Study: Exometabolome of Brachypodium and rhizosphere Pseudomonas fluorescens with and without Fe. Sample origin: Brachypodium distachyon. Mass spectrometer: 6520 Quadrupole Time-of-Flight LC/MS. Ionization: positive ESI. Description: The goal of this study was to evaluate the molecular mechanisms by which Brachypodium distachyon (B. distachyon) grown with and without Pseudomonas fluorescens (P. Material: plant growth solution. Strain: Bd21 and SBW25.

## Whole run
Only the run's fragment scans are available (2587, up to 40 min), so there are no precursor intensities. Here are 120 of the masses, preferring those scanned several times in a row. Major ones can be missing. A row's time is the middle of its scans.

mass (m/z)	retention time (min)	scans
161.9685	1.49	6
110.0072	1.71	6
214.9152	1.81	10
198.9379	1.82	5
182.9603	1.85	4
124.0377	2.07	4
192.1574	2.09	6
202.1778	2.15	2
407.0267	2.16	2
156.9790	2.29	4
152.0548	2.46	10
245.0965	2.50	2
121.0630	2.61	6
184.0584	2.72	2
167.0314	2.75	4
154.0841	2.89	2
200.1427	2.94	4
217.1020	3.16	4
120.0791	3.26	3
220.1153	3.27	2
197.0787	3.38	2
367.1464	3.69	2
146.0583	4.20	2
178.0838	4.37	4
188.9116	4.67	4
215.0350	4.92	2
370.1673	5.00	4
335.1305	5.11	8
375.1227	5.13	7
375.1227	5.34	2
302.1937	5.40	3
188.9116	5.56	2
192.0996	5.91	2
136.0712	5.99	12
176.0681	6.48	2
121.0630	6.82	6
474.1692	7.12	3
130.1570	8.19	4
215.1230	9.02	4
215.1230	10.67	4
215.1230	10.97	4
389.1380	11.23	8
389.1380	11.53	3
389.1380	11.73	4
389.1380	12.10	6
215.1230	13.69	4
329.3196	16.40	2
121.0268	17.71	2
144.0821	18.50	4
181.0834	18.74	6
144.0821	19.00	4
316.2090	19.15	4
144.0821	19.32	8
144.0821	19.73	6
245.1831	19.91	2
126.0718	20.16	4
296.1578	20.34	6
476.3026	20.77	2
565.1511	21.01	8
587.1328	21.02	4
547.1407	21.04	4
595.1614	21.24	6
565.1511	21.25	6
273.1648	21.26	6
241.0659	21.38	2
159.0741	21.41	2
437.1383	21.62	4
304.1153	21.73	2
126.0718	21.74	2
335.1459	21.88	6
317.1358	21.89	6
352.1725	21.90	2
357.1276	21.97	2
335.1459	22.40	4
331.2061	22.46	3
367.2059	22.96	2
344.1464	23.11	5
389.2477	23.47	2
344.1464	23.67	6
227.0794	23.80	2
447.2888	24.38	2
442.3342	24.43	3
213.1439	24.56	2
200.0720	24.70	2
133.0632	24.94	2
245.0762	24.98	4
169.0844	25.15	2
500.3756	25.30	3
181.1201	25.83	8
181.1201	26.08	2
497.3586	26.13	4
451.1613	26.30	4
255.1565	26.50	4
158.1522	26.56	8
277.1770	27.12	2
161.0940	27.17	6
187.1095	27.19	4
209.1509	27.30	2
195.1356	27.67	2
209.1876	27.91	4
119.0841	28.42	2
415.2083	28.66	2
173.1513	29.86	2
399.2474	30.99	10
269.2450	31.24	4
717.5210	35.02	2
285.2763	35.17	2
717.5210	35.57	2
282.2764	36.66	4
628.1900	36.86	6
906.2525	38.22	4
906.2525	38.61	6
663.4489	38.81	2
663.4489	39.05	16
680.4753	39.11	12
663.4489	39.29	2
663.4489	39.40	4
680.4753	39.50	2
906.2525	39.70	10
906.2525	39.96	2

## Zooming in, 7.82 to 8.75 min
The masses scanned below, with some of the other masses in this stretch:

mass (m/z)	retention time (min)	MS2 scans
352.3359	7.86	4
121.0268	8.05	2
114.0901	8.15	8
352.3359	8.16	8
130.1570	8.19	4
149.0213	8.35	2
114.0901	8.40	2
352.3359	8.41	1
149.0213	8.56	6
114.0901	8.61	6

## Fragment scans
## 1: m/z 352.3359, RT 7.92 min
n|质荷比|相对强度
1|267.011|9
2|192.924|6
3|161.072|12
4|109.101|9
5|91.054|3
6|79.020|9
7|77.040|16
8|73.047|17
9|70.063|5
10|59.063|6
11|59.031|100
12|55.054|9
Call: Small ions: 109.101 C8H13+, 55.054 C4H7+.

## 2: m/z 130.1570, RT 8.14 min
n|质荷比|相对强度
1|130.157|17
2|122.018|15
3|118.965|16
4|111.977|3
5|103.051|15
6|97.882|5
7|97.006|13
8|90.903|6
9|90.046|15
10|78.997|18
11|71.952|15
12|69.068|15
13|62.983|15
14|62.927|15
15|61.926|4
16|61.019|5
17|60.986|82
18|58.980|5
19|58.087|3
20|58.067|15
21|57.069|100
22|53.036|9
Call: Tentative composition C8H20N+. A better scan would help confirm this. Much of the strong signal is not assigned to this ion.

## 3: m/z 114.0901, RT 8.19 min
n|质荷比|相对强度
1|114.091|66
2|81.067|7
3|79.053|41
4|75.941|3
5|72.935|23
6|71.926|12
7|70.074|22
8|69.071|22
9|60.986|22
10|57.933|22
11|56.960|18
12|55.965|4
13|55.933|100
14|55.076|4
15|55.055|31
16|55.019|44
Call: The ion is C6H12NO+. A better scan would help confirm this. Much of the strong signal is not assigned to this ion.

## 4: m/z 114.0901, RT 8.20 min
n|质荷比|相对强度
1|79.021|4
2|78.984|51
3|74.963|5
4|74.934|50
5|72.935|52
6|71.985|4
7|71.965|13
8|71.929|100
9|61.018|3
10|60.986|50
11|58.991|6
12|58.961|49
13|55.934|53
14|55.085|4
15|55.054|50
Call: Tentative composition C6H12NO+. Much of the strong signal is not assigned to this ion.

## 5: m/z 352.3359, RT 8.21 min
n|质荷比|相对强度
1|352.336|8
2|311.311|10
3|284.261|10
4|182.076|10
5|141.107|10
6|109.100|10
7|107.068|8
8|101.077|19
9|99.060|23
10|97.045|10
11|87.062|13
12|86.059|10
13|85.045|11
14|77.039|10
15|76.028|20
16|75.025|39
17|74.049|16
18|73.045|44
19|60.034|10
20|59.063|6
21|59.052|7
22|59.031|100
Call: Small ions: 109.100 C8H13+, 86.059 C4H8NO+.

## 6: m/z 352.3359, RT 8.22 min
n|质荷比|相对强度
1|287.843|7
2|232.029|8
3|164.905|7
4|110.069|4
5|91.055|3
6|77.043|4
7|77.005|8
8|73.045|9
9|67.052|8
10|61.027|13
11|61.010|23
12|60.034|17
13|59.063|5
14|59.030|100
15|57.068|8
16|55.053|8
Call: Small ions: 61.027 C2H5O2+, 55.053 C4H7+.

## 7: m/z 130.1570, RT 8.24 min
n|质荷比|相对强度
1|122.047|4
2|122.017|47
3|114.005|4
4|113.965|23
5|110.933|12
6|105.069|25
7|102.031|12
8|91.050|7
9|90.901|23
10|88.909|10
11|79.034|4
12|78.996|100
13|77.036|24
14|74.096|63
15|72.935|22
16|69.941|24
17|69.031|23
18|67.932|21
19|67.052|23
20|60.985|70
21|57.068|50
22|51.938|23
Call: Tentative composition C8H20N+. A better scan would help confirm this. Much of the strong signal is not assigned to this ion.

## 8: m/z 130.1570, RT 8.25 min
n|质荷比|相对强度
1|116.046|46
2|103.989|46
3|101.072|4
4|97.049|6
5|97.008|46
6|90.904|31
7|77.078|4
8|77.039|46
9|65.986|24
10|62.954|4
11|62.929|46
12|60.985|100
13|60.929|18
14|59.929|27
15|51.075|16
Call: Tentative composition C8H20N+. A better scan would help confirm this. Much of the strong signal is not assigned to this ion.

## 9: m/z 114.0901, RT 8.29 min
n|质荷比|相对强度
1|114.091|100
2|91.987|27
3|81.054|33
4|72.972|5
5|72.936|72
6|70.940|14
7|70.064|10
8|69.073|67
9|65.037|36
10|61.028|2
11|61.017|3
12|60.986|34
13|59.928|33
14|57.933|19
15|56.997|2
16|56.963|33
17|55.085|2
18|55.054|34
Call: Tentative composition C6H12NO+. Much of the strong signal is not assigned to this ion.

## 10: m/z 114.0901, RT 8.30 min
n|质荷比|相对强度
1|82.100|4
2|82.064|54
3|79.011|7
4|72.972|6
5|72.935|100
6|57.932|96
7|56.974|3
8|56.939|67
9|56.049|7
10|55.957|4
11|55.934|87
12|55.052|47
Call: Reads as inorganic or metal-containing ion. Estimated probability 0.80.

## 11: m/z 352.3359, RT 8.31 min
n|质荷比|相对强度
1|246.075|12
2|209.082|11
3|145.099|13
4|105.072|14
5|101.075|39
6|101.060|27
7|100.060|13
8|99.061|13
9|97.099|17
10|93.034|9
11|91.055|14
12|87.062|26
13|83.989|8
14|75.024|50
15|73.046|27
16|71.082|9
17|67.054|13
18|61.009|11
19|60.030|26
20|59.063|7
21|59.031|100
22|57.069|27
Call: Small ions: 101.060 C5H9O2+, 67.054 C5H7+, 57.069 C4H9+.

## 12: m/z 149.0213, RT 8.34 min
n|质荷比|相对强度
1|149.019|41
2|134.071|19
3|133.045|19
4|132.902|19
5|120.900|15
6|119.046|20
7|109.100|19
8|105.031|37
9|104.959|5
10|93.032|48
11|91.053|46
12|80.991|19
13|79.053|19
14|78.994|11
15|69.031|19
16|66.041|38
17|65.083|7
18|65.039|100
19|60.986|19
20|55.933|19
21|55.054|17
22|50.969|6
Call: Tentative composition C8H5O3+. A better scan would help confirm this. Much of the strong signal is not assigned to this ion.

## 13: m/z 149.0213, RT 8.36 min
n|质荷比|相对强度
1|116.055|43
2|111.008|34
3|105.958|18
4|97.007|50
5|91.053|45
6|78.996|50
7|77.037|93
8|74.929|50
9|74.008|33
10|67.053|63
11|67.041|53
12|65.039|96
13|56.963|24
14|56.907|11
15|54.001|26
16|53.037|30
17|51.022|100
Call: Tentative composition C8H5O3+. A better scan would help confirm this. Much of the strong signal is not assigned to this ion.

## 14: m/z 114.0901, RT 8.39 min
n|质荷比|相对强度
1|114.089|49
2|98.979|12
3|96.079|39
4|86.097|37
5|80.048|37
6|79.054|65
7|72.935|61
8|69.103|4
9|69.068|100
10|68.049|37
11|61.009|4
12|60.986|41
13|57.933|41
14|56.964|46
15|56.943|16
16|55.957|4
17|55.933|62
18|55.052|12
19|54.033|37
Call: C6H12NO+; most likely C6H11NO as [M+H]+. No structure assigned.

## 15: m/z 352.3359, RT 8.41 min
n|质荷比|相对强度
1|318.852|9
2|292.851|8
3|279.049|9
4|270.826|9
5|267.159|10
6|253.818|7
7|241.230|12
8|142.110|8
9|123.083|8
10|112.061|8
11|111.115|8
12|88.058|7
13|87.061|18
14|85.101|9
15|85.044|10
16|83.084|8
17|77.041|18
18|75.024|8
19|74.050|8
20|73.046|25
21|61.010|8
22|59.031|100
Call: Small ions: 111.115 C8H15+, 85.101 C6H13+.

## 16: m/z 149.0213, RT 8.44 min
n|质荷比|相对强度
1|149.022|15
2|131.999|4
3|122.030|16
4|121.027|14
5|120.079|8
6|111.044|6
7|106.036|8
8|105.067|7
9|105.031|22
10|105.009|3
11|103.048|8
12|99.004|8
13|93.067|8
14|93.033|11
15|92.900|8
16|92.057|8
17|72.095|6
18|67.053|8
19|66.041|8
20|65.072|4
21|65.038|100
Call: Tentative composition C8H5O3+. Estimated probability 0.66.
Annotated peaks:
65.038 = C5H5+
93.033 = C6H5O+
121.027 = C7H5O2+
149.022 = precursor

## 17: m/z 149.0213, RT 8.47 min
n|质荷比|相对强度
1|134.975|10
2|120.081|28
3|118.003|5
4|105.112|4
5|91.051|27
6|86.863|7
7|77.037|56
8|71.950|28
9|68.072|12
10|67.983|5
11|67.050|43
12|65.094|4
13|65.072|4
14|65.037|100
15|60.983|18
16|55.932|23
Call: Small ions: 77.037 C6H5+.

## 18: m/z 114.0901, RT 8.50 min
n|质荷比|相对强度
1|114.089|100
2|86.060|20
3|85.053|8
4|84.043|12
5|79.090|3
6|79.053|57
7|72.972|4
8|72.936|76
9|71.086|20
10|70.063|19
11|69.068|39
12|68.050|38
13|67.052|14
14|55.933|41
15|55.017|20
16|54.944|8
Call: C6H12NO+; most likely C6H11NO as [M+H]+. No structure assigned.

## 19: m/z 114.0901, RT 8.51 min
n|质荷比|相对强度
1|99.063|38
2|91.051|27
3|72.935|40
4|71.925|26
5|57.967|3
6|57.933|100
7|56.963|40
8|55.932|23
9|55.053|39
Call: The ion is C6H12NO+. A better scan would help confirm this. Much of the strong signal is not assigned to this ion.

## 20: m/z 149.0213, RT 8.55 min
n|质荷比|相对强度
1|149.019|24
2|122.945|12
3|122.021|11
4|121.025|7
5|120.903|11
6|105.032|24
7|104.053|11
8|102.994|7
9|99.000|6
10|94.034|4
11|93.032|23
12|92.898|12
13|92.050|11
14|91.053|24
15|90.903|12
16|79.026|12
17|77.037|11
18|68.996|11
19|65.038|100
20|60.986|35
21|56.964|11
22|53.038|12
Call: The ion is C8H5O3+. A better scan would help confirm this.

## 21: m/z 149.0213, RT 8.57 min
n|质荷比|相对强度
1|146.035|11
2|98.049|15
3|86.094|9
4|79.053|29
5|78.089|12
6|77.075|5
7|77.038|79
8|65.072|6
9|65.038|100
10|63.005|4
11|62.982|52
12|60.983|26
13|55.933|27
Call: Tentative composition C8H5O3+. A better scan would help confirm this. Estimated probability 0.74.
Annotated peaks:
65.038 = C5H5+
77.038 = C6H5+

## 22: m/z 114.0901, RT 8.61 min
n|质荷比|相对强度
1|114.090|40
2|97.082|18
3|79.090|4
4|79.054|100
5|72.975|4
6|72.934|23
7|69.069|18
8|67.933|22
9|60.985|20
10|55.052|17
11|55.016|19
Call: The ion is C6H12NO+.

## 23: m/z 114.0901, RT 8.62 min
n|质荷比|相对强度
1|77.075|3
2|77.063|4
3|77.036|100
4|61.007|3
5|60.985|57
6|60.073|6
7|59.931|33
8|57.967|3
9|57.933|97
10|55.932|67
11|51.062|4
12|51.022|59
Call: Tentative composition C6H12NO+. A better scan would help confirm this. Much of the strong signal is not assigned to this ion.

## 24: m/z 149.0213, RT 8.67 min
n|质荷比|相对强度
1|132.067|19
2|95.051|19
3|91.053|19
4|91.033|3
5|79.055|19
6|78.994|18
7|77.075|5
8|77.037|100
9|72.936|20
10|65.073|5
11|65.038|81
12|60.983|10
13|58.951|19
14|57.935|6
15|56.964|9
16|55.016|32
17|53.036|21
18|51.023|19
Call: Tentative composition C8H5O3+. A better scan would help confirm this. Estimated probability 0.87.
Annotated peaks:
51.023 = C4H3+
65.038 = C5H5+
77.037 = C6H5+

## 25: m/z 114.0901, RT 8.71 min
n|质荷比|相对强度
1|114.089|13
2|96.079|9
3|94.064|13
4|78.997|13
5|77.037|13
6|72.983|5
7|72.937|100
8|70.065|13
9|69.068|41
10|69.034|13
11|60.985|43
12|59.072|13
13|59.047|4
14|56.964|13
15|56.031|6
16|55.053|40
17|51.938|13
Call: C6H12NO+; most likely C6H11NO as [M+H]+. No structure assigned. Much of the strong signal is not assigned to this ion.

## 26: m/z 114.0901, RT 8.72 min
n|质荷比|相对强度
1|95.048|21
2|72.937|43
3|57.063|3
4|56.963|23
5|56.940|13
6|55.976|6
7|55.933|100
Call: Reads as inorganic or metal-containing ion. Estimated probability 0.80.

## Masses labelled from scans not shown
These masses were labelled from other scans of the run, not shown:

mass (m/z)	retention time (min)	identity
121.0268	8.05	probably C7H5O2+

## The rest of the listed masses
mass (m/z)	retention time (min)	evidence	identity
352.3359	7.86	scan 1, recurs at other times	unlabelled (perhaps background, or a peak's tail)
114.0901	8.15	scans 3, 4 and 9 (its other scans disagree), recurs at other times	probably C6H12NO+ (the spectrum may be mixed) (perhaps background, or a peak's tail)
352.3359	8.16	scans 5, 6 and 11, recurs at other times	unlabelled (perhaps background, or a peak's tail)
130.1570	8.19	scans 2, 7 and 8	tentatively C8H20N+ (the spectrum may be mixed)
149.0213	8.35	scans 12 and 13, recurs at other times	tentatively C8H5O3+ (the spectrum may be mixed) (perhaps background, or a peak's tail)
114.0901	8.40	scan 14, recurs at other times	probably C6H11NO [M+H]+ (perhaps background, or a peak's tail)
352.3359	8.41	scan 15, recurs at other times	unlabelled (perhaps background, or a peak's tail)
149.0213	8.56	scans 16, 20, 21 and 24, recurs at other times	tentatively C8H5O3+ (perhaps background, or a peak's tail)
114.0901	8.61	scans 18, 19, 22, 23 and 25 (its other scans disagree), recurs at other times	probably C6H11NO [M+H]+ (perhaps background, or a peak's tail)